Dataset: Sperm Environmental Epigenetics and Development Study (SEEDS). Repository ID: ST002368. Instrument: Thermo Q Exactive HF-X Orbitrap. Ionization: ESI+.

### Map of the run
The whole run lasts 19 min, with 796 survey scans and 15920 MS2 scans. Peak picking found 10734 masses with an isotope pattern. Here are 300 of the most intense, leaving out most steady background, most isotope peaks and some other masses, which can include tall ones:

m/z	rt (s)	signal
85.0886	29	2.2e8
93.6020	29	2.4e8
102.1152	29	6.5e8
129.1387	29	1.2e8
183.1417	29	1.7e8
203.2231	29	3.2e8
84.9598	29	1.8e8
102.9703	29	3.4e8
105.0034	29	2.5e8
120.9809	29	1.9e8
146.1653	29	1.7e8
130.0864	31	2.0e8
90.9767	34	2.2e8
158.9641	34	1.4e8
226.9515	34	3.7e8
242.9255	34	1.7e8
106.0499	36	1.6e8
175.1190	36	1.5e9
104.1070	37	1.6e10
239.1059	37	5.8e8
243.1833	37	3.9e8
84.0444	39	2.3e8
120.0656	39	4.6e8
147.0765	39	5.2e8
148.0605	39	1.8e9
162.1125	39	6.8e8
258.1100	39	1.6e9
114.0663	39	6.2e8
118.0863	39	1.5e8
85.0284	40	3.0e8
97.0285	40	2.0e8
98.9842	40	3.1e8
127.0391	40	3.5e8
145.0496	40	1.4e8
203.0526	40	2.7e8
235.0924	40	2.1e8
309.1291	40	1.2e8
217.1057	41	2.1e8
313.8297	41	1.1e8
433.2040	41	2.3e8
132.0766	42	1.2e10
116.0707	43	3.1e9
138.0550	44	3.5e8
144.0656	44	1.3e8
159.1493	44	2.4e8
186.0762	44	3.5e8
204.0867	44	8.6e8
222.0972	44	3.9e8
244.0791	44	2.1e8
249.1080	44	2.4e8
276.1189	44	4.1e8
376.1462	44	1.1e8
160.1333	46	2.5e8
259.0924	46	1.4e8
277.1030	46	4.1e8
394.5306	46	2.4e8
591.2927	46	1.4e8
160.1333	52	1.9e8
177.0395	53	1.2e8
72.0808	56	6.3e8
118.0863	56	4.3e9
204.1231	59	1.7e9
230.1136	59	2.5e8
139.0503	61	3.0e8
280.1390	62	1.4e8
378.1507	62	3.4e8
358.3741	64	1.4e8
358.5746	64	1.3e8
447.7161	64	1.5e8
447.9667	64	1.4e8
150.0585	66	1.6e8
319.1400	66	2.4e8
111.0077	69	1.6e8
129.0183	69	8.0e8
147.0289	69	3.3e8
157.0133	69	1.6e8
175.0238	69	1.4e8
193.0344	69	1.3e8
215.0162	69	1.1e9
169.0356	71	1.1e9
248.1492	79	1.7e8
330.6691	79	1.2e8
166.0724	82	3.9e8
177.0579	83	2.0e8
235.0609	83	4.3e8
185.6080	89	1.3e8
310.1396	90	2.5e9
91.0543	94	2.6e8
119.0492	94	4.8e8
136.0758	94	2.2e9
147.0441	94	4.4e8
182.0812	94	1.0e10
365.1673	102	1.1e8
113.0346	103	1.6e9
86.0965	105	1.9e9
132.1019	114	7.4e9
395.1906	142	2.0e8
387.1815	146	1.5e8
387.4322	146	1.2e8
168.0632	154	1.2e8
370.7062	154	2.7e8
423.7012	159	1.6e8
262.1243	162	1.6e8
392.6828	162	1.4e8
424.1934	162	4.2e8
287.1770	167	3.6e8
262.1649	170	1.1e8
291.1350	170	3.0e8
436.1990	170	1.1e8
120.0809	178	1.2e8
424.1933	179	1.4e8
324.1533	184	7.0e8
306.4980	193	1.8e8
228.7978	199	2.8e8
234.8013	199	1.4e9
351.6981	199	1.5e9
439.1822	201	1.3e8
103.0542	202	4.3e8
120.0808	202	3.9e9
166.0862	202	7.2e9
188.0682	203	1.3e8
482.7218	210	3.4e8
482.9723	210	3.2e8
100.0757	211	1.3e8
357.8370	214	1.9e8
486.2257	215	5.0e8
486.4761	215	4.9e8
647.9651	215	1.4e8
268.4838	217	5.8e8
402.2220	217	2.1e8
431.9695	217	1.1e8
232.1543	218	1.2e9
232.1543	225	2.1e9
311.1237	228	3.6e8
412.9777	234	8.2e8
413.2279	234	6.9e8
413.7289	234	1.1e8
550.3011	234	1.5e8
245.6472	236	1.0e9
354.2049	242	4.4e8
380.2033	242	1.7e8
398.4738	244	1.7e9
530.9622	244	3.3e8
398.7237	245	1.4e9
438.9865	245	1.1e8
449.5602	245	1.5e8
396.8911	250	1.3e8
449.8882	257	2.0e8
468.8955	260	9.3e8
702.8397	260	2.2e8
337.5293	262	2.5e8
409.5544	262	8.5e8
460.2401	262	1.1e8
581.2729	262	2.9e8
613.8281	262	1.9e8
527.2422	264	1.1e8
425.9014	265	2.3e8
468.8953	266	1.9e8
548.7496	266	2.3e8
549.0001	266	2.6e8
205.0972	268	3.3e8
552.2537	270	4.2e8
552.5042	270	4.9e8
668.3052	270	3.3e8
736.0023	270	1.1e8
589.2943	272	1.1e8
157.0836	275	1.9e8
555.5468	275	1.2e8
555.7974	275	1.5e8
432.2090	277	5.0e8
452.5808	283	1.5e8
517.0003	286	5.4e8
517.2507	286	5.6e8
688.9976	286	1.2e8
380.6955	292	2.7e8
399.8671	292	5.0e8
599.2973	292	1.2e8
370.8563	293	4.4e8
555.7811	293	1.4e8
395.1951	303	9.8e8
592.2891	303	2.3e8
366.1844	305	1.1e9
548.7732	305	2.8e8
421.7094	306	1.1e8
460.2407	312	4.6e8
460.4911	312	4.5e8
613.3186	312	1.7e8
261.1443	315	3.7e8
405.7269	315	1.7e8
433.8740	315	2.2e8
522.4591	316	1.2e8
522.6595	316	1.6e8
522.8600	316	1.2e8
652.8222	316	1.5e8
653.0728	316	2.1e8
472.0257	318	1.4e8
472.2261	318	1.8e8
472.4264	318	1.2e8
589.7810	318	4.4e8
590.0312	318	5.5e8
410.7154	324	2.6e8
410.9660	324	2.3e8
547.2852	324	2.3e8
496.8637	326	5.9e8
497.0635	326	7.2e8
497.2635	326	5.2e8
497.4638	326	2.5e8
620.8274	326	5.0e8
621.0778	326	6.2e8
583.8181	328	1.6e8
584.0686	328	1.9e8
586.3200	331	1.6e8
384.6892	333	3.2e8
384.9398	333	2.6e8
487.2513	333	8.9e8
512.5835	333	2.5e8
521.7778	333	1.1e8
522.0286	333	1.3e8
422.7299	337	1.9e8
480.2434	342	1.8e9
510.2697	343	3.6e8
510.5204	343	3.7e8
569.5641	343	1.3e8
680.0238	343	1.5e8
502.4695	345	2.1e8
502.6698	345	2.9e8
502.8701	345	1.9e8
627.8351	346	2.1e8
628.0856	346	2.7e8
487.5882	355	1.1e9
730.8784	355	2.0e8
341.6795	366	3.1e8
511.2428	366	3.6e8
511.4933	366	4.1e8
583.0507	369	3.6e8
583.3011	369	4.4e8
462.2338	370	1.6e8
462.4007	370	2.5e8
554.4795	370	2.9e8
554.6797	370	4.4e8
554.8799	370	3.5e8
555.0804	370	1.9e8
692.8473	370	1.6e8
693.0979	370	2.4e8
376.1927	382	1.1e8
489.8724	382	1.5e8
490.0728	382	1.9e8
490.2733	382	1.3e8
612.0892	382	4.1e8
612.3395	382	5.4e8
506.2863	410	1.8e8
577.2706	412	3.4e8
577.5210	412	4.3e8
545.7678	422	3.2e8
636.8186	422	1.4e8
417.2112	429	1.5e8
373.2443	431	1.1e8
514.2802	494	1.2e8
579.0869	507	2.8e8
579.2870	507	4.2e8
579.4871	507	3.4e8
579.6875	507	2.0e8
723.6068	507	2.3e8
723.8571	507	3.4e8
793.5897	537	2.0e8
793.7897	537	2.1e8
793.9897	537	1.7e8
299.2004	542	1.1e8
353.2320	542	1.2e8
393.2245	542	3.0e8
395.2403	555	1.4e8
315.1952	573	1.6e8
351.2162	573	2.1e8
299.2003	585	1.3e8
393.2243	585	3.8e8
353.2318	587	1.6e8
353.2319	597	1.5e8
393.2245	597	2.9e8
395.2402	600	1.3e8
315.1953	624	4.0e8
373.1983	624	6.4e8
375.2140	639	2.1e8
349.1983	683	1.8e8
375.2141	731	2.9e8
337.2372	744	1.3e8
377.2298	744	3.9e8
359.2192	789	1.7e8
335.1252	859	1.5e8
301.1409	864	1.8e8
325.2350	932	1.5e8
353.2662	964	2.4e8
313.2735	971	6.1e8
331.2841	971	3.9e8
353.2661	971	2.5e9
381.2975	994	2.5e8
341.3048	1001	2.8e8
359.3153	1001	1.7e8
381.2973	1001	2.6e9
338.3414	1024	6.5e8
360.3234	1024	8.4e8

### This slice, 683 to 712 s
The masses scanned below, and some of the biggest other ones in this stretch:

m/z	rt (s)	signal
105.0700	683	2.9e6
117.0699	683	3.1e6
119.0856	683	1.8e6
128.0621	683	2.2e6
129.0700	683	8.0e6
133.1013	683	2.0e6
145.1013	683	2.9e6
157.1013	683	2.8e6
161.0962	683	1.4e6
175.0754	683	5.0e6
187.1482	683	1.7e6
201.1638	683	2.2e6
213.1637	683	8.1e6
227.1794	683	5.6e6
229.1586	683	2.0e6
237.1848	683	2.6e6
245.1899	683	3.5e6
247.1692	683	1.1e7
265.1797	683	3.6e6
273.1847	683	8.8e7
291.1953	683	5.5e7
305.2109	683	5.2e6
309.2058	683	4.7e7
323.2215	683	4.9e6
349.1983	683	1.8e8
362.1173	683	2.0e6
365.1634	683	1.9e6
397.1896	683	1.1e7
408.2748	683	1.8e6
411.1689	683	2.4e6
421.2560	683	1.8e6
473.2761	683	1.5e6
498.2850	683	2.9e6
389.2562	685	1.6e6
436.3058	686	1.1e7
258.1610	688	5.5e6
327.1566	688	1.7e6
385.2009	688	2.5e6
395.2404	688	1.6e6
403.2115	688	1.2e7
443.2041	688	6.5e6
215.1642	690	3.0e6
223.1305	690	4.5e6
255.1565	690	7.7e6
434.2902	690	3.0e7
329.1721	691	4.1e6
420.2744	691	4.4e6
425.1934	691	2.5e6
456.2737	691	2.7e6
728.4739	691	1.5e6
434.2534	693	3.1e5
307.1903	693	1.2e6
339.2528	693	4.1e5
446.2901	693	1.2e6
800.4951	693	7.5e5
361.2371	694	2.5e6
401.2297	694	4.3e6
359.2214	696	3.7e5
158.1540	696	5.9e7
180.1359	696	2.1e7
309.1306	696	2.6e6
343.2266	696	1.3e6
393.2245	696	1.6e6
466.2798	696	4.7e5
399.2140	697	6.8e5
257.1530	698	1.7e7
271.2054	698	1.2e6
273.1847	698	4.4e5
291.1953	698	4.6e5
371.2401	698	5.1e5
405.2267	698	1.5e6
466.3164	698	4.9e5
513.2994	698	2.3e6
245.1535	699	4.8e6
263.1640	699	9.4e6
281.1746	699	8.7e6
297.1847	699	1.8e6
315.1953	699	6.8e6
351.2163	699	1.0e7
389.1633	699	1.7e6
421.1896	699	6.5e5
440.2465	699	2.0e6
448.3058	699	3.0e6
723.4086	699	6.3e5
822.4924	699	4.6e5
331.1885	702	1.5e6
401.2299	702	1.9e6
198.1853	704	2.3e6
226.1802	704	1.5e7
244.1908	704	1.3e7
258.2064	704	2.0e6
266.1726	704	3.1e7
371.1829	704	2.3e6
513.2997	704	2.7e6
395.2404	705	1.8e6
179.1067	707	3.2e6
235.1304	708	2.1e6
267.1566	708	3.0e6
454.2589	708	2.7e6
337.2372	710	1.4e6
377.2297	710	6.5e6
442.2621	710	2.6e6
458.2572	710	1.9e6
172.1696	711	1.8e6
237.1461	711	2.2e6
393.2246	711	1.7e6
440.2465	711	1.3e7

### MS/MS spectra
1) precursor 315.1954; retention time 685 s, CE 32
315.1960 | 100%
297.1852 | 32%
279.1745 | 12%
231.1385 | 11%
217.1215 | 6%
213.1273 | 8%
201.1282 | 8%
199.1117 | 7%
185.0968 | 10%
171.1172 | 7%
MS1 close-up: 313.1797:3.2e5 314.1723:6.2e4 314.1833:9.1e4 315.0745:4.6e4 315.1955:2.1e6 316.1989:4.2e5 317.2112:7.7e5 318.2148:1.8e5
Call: Composition C20H27O3+; not identified further. Confidence 1.00.
Peaks:
171.1172 C13H15+
185.0968 C13H13O+
199.1117 C14H15O+
201.1282 C14H17O+
213.1273 C15H17O+
231.1385 C15H19O2+
279.1745 C20H23O+
297.1852 C20H25O2+
315.1960 C20H27O3+ (precursor)

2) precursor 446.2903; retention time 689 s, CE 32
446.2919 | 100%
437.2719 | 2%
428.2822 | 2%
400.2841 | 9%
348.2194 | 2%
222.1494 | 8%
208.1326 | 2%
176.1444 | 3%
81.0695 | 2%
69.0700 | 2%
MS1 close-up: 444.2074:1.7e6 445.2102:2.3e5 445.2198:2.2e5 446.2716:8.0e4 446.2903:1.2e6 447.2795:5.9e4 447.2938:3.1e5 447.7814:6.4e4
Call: Composition C26H40NO5+; not identified further. Confidence 0.99.
Peaks:
69.0700 C5H9+
81.0695 C6H9+
176.1444 C12H18N+
208.1326 C12H18NO2+
222.1494 C13H20NO2+
400.2841 C25H38NO3+
446.2919 C26H40NO5+ (precursor)

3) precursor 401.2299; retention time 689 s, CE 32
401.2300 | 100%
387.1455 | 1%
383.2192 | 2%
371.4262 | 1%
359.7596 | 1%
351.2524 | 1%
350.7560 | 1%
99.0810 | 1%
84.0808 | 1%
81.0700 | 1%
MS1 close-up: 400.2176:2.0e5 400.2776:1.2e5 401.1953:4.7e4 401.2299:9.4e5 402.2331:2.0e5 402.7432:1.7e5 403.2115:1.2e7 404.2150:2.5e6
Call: Losses from the precursor: H2O to 383.2192. Fragments with one fitting formula: 99.0810 C6H11O+, 84.0808 C5H10N+, 81.0700 C6H9+. Commonly read as 84.0808 (lysine or pipecolate immonium), though other structures fit.

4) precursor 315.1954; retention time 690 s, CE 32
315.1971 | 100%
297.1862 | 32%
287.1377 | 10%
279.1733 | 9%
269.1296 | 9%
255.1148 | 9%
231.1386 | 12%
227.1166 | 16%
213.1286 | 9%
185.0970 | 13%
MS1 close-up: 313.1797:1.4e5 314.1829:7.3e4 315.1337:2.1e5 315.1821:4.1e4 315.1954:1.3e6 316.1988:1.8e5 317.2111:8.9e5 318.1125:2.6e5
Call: Composition C20H27O3+; not identified further. Confidence 1.00.
Possible structures for C20H28O4 [M+H-H2O]+ (probability):
PGB3 (LMFA03010141), CCC=CCC(O)C=CC1=C(CC=CCCCC(=O)O)C(=O)CC1 0.15
something else 0.85
Peaks:
185.0970 C13H13O+
231.1386 C15H19O2+
297.1862 C20H25O2+
315.1971 C20H27O3+ (precursor)

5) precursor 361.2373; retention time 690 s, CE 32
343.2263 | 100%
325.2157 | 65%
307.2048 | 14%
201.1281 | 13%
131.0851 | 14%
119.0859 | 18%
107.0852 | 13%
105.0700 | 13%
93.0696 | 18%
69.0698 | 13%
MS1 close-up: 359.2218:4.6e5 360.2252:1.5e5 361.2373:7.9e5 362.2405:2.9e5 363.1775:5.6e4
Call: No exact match. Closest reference: Prostaglandin A1, CCCCCC(O)C=CC1C=CC(=O)C1CCCCCCC(=O)O ([M+H-H2O]+ 319.2268), shifted by +42.0106 (+C2H2O). (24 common, 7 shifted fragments) Ion formula C22H33O4+. Treat the relationship as a lead only.
Peaks:
69.0698 C5H9+
93.0696 C7H9+
105.0700 C8H9+
107.0852 C8H11+
119.0859 C9H11+
131.0851 C10H11+
201.1281 C14H17O+
325.2157 C22H29O2+
343.2263 C22H31O3+

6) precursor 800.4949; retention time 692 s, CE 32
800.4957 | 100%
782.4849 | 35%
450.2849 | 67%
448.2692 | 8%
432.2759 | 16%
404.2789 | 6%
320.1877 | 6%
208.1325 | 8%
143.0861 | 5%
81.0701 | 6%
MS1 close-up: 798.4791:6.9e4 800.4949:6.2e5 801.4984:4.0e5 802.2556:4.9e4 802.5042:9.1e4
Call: Losses from the precursor: H2O to 782.4849. Fragments with one fitting formula: 143.0861 C11H11+, 81.0701 C6H9+.

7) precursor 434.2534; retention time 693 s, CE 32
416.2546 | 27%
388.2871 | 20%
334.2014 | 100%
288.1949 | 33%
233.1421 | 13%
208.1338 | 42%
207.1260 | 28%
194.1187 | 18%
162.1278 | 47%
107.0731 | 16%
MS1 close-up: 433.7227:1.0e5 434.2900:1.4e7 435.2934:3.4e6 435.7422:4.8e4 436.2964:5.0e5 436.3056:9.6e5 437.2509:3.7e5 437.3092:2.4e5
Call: Tentative composition C24H36NO6+. Confidence 0.76. The spectrum may be mixed.
Peaks:
107.0731 C7H9N+•
162.1278 C11H16N+
194.1187 C11H16NO2+
207.1260 C12H17NO2+•
208.1338 C12H18NO2+
233.1421 C14H19NO2+•
334.2014 C19H28NO4+

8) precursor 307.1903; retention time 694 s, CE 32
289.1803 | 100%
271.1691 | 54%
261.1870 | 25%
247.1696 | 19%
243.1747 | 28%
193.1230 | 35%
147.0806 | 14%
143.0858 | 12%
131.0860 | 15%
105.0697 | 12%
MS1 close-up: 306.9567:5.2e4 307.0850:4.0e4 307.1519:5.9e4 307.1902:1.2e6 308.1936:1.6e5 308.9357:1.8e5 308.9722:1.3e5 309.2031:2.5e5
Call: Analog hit: parthenolide | C=C1C(=O)OC2C1CCC(C)=CCCC1(C)OC21 | [M+H]+ | delta +58.0419 | +C3H6O. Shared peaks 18, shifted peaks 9. Formula C18H26O4, [M+H]+. Treat the relationship as a lead only.
Peaks:
105.0697 C8H9+
131.0860 C10H11+
143.0858 C11H11+
147.0806 C10H11O+
243.1747 C17H23O+
247.1696 C16H23O2+
271.1691 C18H23O2+
289.1803 C18H25O3+

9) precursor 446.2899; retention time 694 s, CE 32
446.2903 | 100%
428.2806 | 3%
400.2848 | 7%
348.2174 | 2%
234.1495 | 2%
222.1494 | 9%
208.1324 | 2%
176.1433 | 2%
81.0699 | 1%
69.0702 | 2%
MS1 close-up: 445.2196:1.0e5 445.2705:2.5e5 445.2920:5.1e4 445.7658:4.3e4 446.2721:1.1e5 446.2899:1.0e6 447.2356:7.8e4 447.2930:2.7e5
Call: Composition C26H40NO5+; not identified further. Confidence 0.96.
Peaks:
69.0702 C5H9+
81.0699 C6H9+
176.1433 C12H18N+
222.1494 C13H20NO2+
234.1495 C14H20NO2+
348.2174 C20H30NO4+
400.2848 C25H38NO3+
428.2806 C26H38NO4+
446.2903 C26H40NO5+ (precursor)

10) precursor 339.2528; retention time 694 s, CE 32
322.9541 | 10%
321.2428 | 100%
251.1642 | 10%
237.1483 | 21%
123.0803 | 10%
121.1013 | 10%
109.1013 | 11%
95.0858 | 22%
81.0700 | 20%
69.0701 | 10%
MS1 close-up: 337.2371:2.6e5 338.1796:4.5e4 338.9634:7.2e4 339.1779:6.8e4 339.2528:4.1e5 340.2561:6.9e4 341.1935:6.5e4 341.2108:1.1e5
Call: Ion C20H35O4+, likely [M+H]+ of C20H34O4; structure open. Confidence 0.94.
Peaks:
69.0701 C5H9+
81.0700 C6H9+
95.0858 C7H11+
109.1013 C8H13+
121.1013 C9H13+
123.0803 C8H11O+
237.1483 C14H21O3+
251.1642 C15H23O3+
321.2428 C20H33O3+

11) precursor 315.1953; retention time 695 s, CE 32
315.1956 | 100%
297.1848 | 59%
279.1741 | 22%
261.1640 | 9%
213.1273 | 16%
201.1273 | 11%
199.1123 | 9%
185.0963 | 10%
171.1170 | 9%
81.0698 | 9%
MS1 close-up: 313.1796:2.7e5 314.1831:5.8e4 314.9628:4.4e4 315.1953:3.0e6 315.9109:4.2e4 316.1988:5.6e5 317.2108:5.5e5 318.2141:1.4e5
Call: Composition C20H27O3+; not identified further. Confidence 1.00.
Peaks:
81.0698 C6H9+
171.1170 C13H15+
185.0963 C13H13O+
199.1123 C14H15O+
201.1273 C14H17O+
213.1273 C15H17O+
261.1640 C20H21+
279.1741 C20H23O+
297.1848 C20H25O2+
315.1956 C20H27O3+ (precursor)

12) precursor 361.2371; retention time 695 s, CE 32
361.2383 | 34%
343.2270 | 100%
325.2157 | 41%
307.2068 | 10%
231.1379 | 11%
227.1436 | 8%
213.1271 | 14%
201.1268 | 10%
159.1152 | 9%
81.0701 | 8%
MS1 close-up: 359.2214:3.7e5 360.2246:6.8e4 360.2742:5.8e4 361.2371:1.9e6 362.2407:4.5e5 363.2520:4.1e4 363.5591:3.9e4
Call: Composition C22H33O4+; not identified further. Confidence 1.00.
Peaks:
81.0701 C6H9+
201.1268 C14H17O+
213.1271 C15H17O+
227.1436 C16H19O+
231.1379 C15H19O2+
307.2068 C22H27O+
325.2157 C22H29O2+
343.2270 C22H31O3+
361.2383 C22H33O4+ (precursor)

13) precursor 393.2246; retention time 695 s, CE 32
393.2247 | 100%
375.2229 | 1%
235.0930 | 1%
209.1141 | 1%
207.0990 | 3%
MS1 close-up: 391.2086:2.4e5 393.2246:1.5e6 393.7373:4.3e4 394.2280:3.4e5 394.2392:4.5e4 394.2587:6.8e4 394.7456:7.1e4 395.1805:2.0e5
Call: Ion C20H34NaO6+, likely [M+Na]+ of C20H34O6; structure open. Confidence 0.99.
Peaks:
207.0990 C10H16NaO3+
209.1141 C10H18NaO3+
393.2247 C20H34NaO6+ (precursor)

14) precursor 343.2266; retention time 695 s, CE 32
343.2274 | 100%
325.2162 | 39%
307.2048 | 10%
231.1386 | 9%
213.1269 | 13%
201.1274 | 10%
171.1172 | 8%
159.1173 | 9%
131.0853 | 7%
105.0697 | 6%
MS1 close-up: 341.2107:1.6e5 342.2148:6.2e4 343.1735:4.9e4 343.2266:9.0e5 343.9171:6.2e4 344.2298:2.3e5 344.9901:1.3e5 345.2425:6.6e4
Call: Elutes with scan 5, which has this ion among its fragments, so it may be a piece broken off in the ion source. Without that clue: Composition C22H31O3+; not identified further. Confidence 1.00.
Peaks:
105.0697 C8H9+
131.0853 C10H11+
159.1173 C12H15+
171.1172 C13H15+
201.1274 C14H17O+
213.1269 C15H17O+
231.1386 C15H19O2+
307.2048 C22H27O+
325.2162 C22H29O2+
343.2274 C22H31O3+ (precursor)

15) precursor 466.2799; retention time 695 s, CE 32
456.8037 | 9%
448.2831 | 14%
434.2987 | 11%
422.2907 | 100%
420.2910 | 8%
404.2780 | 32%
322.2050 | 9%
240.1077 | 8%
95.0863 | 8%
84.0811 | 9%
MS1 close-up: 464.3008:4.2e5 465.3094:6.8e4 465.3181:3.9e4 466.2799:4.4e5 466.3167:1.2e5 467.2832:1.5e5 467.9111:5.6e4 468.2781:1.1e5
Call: Losses from the precursor: CO2 to 422.2907. Fragments with one fitting formula: 84.0811 C5H10N+.

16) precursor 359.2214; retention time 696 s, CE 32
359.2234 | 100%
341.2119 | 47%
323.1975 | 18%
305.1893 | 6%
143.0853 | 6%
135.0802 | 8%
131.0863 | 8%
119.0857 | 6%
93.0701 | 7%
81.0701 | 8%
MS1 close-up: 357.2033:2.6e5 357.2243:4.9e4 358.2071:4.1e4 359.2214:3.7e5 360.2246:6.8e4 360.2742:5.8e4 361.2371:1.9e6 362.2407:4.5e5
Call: Composition C22H31O4+; not identified further. Confidence 0.99.
Peaks:
81.0701 C6H9+
93.0701 C7H9+
119.0857 C9H11+
131.0863 C10H11+
135.0802 C9H11O+
143.0853 C11H11+
305.1893 C22H25O+
341.2119 C22H29O3+
359.2234 C22H31O4+ (precursor)

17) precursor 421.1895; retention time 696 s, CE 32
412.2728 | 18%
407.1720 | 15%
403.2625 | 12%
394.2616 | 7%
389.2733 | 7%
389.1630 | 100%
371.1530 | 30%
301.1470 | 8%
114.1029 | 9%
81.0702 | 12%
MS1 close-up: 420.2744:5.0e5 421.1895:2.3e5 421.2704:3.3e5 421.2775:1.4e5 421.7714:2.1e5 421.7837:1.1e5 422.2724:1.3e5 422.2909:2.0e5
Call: Losses from the precursor: CH4O to 389.1630. Fragments with one fitting formula: 114.1029 C5H12N3+, 81.0702 C6H9+. The spectrum may be mixed.

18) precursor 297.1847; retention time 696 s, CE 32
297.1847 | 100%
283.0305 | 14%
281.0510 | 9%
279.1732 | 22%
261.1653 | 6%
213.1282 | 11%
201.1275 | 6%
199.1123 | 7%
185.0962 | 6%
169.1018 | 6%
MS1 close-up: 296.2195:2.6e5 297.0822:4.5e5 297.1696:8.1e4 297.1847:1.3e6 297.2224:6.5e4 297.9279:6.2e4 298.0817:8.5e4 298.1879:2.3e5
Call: Composition C20H25O2+; not identified further. Confidence 1.00.
Peaks:
169.1018 C13H13+
185.0962 C13H13O+
199.1123 C14H15O+
201.1275 C14H17O+
213.1282 C15H17O+
297.1847 C20H25O2+ (precursor)

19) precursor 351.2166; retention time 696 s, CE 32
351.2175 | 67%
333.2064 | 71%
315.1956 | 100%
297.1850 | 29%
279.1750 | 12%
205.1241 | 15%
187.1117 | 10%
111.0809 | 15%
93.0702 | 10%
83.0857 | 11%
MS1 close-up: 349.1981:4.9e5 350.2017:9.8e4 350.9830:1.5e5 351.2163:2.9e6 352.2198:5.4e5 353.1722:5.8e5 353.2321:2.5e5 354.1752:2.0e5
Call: Composition C20H31O5+; not identified further. Confidence 1.00.
Peaks:
83.0857 C6H11+
93.0702 C7H9+
111.0809 C7H11O+
187.1117 C13H15O+
279.1750 C20H23O+
297.1850 C20H25O2+
315.1956 C20H27O3+
333.2064 C20H29O4+
351.2175 C20H31O5+ (precursor)

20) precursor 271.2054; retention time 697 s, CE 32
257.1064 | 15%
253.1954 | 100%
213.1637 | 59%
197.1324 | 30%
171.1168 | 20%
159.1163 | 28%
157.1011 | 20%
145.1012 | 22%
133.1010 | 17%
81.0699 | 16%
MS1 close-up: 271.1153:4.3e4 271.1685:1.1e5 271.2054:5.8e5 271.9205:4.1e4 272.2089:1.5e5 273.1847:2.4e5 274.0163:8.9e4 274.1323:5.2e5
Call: Tentative formulas, best first: C19H27O+, score 0.97. Under C19H27O+: assigned ions: 253.1954 C19H25+, 213.1637 C16H21+, 197.1324 C15H17+, 171.1168 C13H15+, 159.1163 C12H15+, 157.1011 C12H13+, 145.1012 C11H13+, 133.1010 C10H13+, 81.0699 C6H9+. Losses from the precursor: H2O to 253.1954.

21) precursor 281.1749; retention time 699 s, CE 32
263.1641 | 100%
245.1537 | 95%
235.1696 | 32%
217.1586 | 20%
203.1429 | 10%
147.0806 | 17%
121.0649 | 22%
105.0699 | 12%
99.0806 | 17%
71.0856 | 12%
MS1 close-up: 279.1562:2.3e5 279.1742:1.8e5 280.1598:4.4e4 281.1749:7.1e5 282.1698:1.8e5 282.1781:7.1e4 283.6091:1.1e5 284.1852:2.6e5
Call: Level 3: related to the [M+H]+ ion of 9a-hydroxy-3,4a,5-trimethyl-5,6,7,8,8a,9-hexahydro-4H-benzo[f][1]benzofuran-2-one, CC1=C2CC3(C)C(C)CCCC3CC2(O)OC1=O, with +CH2O (+30.0106 Da). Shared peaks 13, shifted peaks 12. Likely C16H24O4, observed as [M+H]+. Treat the relationship as a lead only.
Peaks:
99.0806 C6H11O+
105.0699 C8H9+
121.0649 C8H9O+
147.0806 C10H11O+
217.1586 C15H21O+
235.1696 C15H23O2+
245.1537 C16H21O2+
263.1641 C16H23O3+

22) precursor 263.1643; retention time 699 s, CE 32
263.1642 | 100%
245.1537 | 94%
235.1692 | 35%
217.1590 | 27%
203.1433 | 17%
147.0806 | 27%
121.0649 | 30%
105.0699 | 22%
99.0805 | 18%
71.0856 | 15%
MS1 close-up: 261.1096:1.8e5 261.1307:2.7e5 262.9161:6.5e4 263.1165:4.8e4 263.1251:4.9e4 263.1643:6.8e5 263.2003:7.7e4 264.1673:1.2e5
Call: Appears at about the same time as scan 21, and the two masses fit one molecule, C16H24O4, as [M+H]+ there and [M+H-H2O]+ here. That would make the ion C16H23O3+.
Peaks:
71.0856 C5H11+
99.0805 C6H11O+
105.0699 C8H9+
121.0649 C8H9O+
147.0806 C10H11O+
203.1433 C14H19O+
217.1590 C15H21O+
235.1692 C15H23O2+
245.1537 C16H21O2+
263.1642 C16H23O3+ (precursor)

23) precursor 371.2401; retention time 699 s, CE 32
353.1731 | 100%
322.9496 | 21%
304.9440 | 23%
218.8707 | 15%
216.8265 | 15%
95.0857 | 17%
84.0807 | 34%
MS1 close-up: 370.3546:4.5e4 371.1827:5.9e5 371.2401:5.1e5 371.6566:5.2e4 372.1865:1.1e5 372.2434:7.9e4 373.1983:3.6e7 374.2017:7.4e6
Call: Fragments with one fitting formula: 95.0857 C7H11+, 84.0807 C5H10N+. Commonly read as 84.0807 (lysine or pipecolate immonium), though other structures fit. The spectrum may be mixed.

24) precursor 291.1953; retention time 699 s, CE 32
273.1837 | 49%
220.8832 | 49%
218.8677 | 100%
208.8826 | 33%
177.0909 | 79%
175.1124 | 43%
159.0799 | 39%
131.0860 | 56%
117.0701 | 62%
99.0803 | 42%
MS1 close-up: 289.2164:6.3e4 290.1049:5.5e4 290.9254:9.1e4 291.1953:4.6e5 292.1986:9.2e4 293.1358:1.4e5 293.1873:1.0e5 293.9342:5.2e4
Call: Composition C18H27O3+; not identified further. Confidence 1.00.
Peaks:
99.0803 C6H11O+
117.0701 C9H9+
131.0860 C10H11+
159.0799 C11H11O+
175.1124 C12H15O+
177.0909 C11H13O2+

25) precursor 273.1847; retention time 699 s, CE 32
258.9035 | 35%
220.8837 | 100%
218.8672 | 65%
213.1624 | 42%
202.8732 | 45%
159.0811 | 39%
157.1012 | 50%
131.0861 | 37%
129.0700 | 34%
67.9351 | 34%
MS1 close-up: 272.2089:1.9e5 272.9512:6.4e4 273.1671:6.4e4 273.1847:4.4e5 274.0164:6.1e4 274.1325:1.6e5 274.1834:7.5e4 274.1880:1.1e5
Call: Fragments with one fitting formula: 157.1012 C12H13+, 131.0861 C10H11+, 129.0700 C10H9+.

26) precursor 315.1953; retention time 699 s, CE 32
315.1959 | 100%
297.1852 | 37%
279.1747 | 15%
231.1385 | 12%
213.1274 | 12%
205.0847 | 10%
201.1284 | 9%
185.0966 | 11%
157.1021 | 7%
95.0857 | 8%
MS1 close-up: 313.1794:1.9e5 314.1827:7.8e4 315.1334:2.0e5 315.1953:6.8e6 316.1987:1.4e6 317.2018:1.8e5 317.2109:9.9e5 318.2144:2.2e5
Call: Composition C20H27O3+; not identified further. Confidence 1.00.
Peaks:
95.0857 C7H11+
157.1021 C12H13+
185.0966 C13H13O+
201.1284 C14H17O+
213.1274 C15H17O+
231.1385 C15H19O2+
279.1747 C20H23O+
297.1852 C20H25O2+
315.1959 C20H27O3+ (precursor)

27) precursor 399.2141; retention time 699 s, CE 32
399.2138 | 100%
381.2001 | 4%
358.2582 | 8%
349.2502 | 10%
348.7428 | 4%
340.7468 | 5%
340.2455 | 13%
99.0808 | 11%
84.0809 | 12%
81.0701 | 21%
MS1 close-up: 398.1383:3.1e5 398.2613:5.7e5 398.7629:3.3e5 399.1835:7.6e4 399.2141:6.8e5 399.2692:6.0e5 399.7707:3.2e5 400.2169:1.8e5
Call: Fragments with one fitting formula: 99.0808 C6H11O+, 84.0809 C5H10N+, 81.0701 C6H9+. Commonly read as 84.0809 (lysine or pipecolate immonium), though other structures fit. The spectrum may be mixed.

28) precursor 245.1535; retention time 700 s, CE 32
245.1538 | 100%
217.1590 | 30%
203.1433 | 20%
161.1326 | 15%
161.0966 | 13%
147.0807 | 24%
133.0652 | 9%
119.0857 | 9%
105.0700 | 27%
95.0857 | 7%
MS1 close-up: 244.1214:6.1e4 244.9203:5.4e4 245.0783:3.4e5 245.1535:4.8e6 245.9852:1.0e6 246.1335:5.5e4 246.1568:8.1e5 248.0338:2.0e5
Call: Comes out with scan 21, and the two masses fit one molecule, C16H24O4, as [M+H]+ there and [M+H-2H2O]+ here. So this ion is probably C16H21O2+.
Peaks:
95.0857 C7H11+
105.0700 C8H9+
119.0857 C9H11+
133.0652 C9H9O+
147.0807 C10H11O+
161.0966 C11H13O+
161.1326 C12H17+
203.1433 C14H19O+
217.1590 C15H21O+
245.1538 C16H21O2+ (precursor)

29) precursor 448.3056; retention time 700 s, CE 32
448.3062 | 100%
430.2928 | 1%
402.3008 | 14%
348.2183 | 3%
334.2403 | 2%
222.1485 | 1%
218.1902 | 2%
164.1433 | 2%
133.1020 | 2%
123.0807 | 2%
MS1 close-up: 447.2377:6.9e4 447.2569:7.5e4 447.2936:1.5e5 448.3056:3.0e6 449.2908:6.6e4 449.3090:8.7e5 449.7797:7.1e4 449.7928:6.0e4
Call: Composition C26H42NO5+; not identified further. Confidence 0.99.
Peaks:
123.0807 C8H11O+
133.1020 C10H13+
164.1433 C11H18N+
218.1902 C15H24N+
222.1485 C13H20NO2+
348.2183 C20H30NO4+
402.3008 C25H40NO3+
448.3062 C26H42NO5+ (precursor)

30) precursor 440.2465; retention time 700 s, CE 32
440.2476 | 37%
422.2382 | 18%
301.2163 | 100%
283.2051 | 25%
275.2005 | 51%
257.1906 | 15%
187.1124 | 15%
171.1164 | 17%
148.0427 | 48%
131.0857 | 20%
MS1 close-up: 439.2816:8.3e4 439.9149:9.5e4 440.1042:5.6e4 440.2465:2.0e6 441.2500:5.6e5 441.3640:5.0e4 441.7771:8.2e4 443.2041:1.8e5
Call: Composition C23H38NO5S+; not identified further. Confidence 0.99.
Peaks:
131.0857 C10H11+
148.0427 C5H10NO2S+
171.1164 C13H15+
187.1124 C13H15O+
257.1906 C18H25O+
275.2005 C18H27O2+
283.2051 C20H27O+
301.2163 C20H29O2+
440.2476 C23H38NO5S+ (precursor)

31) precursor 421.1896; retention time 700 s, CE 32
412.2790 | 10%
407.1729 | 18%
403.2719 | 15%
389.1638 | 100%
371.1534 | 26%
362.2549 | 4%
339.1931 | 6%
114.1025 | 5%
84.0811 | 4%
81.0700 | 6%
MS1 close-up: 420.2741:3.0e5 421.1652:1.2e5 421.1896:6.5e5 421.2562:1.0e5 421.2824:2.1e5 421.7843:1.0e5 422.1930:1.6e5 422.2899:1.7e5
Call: Losses from the precursor: CH4O to 389.1638. Fragments with one fitting formula: 81.0700 C6H9+. The spectrum may be mixed.

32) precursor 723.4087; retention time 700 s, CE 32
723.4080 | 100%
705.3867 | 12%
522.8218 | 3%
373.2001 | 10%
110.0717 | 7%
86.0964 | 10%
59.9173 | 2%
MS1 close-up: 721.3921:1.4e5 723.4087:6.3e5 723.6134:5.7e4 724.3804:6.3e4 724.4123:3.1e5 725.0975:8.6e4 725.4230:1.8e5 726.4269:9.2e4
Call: Fragments with one fitting formula: 110.0717 C5H8N3+, 86.0964 C5H12N+. Commonly read as 110.0717 (histidine immonium), 86.0964 (leucine or isoleucine immonium), though other structures fit.

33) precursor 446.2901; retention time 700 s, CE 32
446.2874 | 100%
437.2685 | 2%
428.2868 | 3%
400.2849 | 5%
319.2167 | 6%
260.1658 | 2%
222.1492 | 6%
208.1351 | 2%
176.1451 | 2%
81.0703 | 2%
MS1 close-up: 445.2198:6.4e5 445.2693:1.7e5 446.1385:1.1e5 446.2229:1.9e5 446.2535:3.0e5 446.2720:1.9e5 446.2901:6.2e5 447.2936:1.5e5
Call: Losses from the precursor: CH2O2 to 400.2849. Fragments with one fitting formula: 81.0703 C6H9+. The spectrum may be mixed.

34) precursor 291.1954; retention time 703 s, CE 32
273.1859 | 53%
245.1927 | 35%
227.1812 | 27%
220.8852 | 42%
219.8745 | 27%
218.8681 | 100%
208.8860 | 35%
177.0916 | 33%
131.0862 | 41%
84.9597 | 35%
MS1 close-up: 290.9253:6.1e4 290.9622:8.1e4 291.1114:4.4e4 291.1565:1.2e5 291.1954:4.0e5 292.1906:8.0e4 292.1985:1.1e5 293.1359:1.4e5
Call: Composition C18H27O3+; not identified further. This scan alone may not settle the call.

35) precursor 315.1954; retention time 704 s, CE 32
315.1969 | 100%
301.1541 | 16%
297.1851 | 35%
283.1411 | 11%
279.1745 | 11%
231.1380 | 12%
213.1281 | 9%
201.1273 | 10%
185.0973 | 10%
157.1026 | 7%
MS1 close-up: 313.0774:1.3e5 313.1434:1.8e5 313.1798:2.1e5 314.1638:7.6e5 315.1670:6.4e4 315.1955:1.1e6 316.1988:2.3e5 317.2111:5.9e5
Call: Composition C20H27O3+; not identified further. Confidence 0.99.
Peaks:
201.1273 C14H17O+
213.1281 C15H17O+
231.1380 C15H19O2+
279.1745 C20H23O+
297.1851 C20H25O2+
315.1969 C20H27O3+ (precursor)

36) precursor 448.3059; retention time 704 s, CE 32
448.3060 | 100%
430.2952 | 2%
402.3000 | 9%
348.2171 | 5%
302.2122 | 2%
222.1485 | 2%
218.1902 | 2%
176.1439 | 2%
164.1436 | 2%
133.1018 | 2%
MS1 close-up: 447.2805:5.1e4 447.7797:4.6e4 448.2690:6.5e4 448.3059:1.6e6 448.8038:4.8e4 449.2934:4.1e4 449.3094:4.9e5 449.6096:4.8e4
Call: Composition C26H42NO5+; not identified further. Confidence 0.99.
Peaks:
133.1018 C10H13+
164.1436 C11H18N+
176.1439 C12H18N+
218.1902 C15H24N+
222.1485 C13H20NO2+
302.2122 C19H28NO2+
348.2171 C20H30NO4+
402.3000 C25H40NO3+
430.2952 C26H40NO4+
448.3060 C26H42NO5+ (precursor)

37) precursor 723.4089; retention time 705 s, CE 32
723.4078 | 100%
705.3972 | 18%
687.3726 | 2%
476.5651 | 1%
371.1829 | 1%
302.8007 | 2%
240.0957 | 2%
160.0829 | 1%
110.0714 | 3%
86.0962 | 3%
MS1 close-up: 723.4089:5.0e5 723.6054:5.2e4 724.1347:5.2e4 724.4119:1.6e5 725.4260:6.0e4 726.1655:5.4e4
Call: Losses from the precursor: H2O to 705.3972. Fragments with one fitting formula: 110.0714 C5H8N3+, 86.0962 C5H12N+. Commonly read as 110.0714 (histidine immonium), 86.0962 (leucine or isoleucine immonium), though other structures fit.

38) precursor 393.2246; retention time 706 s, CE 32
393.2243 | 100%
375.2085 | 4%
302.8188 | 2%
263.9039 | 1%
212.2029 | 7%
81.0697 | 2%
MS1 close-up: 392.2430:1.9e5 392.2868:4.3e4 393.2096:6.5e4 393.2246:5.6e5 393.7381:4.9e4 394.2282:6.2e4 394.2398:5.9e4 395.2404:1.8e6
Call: Tentative composition C20H34NaO6+.

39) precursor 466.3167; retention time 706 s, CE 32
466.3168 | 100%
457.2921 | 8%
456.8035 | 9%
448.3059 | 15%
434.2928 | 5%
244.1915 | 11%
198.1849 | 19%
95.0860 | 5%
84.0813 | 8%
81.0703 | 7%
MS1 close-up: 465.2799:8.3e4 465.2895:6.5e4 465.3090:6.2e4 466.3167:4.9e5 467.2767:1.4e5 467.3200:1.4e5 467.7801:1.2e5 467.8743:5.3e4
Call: Composition C26H44NO6+; not identified further. Confidence 0.95.
Peaks:
81.0703 C6H9+
84.0813 C5H10N+
95.0860 C7H11+
198.1849 C12H24NO+
244.1915 C13H26NO3+
448.3059 C26H42NO5+
466.3168 C26H44NO6+ (precursor)

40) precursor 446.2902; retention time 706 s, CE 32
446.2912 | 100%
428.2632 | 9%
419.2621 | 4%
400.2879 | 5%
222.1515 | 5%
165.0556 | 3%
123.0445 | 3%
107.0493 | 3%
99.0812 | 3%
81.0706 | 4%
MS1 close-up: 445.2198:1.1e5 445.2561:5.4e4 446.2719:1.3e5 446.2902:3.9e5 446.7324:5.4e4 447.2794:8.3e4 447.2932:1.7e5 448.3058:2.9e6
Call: Tentative composition C26H40NO5+. This scan alone may not settle the call.

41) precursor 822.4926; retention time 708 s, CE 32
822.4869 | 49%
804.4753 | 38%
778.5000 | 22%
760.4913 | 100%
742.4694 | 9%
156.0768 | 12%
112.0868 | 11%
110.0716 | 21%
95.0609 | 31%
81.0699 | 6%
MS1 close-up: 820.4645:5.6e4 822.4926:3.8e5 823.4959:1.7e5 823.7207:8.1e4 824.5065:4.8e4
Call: Fragments with one fitting formula: 156.0768 C6H10N3O2+, 112.0868 C5H10N3+, 110.0716 C5H8N3+, 95.0609 C5H7N2+, 81.0699 C6H9+. Commonly read as 110.0716 (histidine immonium), though other structures fit.

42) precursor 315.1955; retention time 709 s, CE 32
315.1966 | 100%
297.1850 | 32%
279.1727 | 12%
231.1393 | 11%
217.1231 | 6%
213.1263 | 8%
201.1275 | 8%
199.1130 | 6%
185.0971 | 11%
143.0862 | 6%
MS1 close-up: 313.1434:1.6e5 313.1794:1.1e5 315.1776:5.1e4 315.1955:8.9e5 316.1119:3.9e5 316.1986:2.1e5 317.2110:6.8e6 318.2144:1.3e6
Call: Composition C20H27O3+; not identified further. Confidence 1.00.
Possible structures for C20H28O4 [M+H-H2O]+ (probability):
PGB3 (LMFA03010141), CCC=CCC(O)C=CC1=C(CC=CCCCC(=O)O)C(=O)CC1 0.15
something else 0.85
Peaks:
143.0862 C11H11+
185.0971 C13H13O+
201.1275 C14H17O+
217.1231 C14H17O2+
297.1850 C20H25O2+
315.1966 C20H27O3+ (precursor)

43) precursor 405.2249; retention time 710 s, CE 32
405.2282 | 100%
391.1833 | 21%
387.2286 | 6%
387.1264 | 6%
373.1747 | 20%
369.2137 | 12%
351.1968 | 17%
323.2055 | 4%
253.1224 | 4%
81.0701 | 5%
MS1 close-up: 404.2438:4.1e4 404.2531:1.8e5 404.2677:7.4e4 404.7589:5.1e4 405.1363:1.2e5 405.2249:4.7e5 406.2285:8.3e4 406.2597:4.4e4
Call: Fragments with one fitting formula: 81.0701 C6H9+.

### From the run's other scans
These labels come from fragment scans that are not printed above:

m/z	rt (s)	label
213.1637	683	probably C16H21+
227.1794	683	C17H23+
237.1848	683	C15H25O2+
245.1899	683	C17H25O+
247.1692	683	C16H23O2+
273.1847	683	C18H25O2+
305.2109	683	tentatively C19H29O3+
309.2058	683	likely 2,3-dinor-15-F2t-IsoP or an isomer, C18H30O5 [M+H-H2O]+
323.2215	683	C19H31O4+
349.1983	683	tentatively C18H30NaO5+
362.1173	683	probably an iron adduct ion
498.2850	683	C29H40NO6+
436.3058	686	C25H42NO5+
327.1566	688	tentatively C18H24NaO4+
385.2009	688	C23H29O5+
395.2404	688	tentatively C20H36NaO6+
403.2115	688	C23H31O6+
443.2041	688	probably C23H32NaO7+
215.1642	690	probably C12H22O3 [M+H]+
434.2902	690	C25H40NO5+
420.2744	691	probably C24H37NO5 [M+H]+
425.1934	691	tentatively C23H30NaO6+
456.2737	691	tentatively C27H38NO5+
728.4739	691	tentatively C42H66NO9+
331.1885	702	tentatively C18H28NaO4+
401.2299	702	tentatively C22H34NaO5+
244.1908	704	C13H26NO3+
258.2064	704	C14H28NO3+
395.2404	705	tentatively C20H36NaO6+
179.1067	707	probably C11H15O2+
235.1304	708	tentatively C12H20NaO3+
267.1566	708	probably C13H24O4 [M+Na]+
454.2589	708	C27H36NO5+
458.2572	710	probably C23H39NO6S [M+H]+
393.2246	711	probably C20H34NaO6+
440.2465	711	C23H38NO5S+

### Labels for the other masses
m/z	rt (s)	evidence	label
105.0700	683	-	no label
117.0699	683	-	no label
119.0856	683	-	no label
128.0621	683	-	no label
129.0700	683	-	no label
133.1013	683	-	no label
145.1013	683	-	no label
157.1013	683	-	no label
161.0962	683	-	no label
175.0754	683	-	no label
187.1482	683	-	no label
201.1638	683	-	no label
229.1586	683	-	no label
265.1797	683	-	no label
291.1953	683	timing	probably [M+H-2H2O]+ of the molecule that gives 309.2058 (likely 2,3-dinor-15-F2t-IsoP or an isomer)
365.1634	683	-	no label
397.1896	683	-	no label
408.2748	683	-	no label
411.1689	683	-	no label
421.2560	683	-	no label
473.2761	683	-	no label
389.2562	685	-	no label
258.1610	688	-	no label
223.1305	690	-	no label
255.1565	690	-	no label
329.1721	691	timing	probably [M+Na]+ of the molecule that gives 307.1903 (C18H26O4)
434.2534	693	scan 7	tentatively C24H36NO6+ (the spectrum may be mixed)
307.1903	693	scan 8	probably C18H26O4 [M+H]+
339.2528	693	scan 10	probably C20H34O4 [M+H]+
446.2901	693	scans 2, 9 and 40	C26H40NO5+
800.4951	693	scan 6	no label
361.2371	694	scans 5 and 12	C22H33O4+
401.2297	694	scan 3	no label
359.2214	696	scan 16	C22H31O4+
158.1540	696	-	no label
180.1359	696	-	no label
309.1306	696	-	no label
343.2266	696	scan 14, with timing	C22H31O3+, probably an in-source fragment of the molecule that gives 361.2371 (C22H33O4+)
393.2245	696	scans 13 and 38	probably C20H34O6 [M+Na]+
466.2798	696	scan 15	no label
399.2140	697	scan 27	no label
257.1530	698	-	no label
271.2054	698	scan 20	no label
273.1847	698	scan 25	no label
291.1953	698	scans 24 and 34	C18H27O3+
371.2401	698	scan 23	no label
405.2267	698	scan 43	no label
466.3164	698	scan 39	C26H44NO6+
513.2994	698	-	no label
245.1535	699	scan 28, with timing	probably [M+H-2H2O]+ of the molecule that gives 281.1746 (C16H24O4)
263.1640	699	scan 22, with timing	probably [M+H-H2O]+ of the molecule that gives 281.1746 (C16H24O4)
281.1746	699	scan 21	probably C16H24O4 [M+H]+
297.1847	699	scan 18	C20H25O2+
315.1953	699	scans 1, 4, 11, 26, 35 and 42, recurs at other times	C20H27O3+ (perhaps background, or a peak's tail)
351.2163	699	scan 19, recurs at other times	C20H31O5+ (perhaps background, or a peak's tail)
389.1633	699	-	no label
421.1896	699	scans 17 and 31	no label
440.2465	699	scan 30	C23H38NO5S+
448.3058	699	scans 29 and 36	C26H42NO5+
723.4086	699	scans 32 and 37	no label
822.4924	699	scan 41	no label
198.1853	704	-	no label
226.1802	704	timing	probably [M+H-H2O]+ of the molecule that gives 244.1908 (C13H25NO3)
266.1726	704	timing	probably [M+Na]+ of the molecule that gives 244.1908 (C13H25NO3)
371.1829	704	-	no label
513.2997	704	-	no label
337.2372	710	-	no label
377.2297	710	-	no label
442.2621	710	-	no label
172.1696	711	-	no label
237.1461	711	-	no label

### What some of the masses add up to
- At 683 s, 2 masses probably come from one molecule, likely 2,3-dinor-15-F2t-IsoP or an isomer (C18H30O5): 309.2058 [M+H-H2O]+ and 291.1953 [M+H-2H2O]+.
- At 693 s, 2 masses probably come from one molecule, C18H26O4: 307.1903 [M+H]+ and 329.1721 [M+Na]+.
- At 699 s, 3 masses probably come from one molecule, C16H24O4: 281.1746 [M+H]+, 263.1640 [M+H-H2O]+ and 245.1535 [M+H-2H2O]+.
- At 704 s, 3 masses probably come from one molecule, C13H25NO3: 244.1908 [M+H]+, 266.1726 [M+Na]+ and 226.1802 [M+H-H2O]+.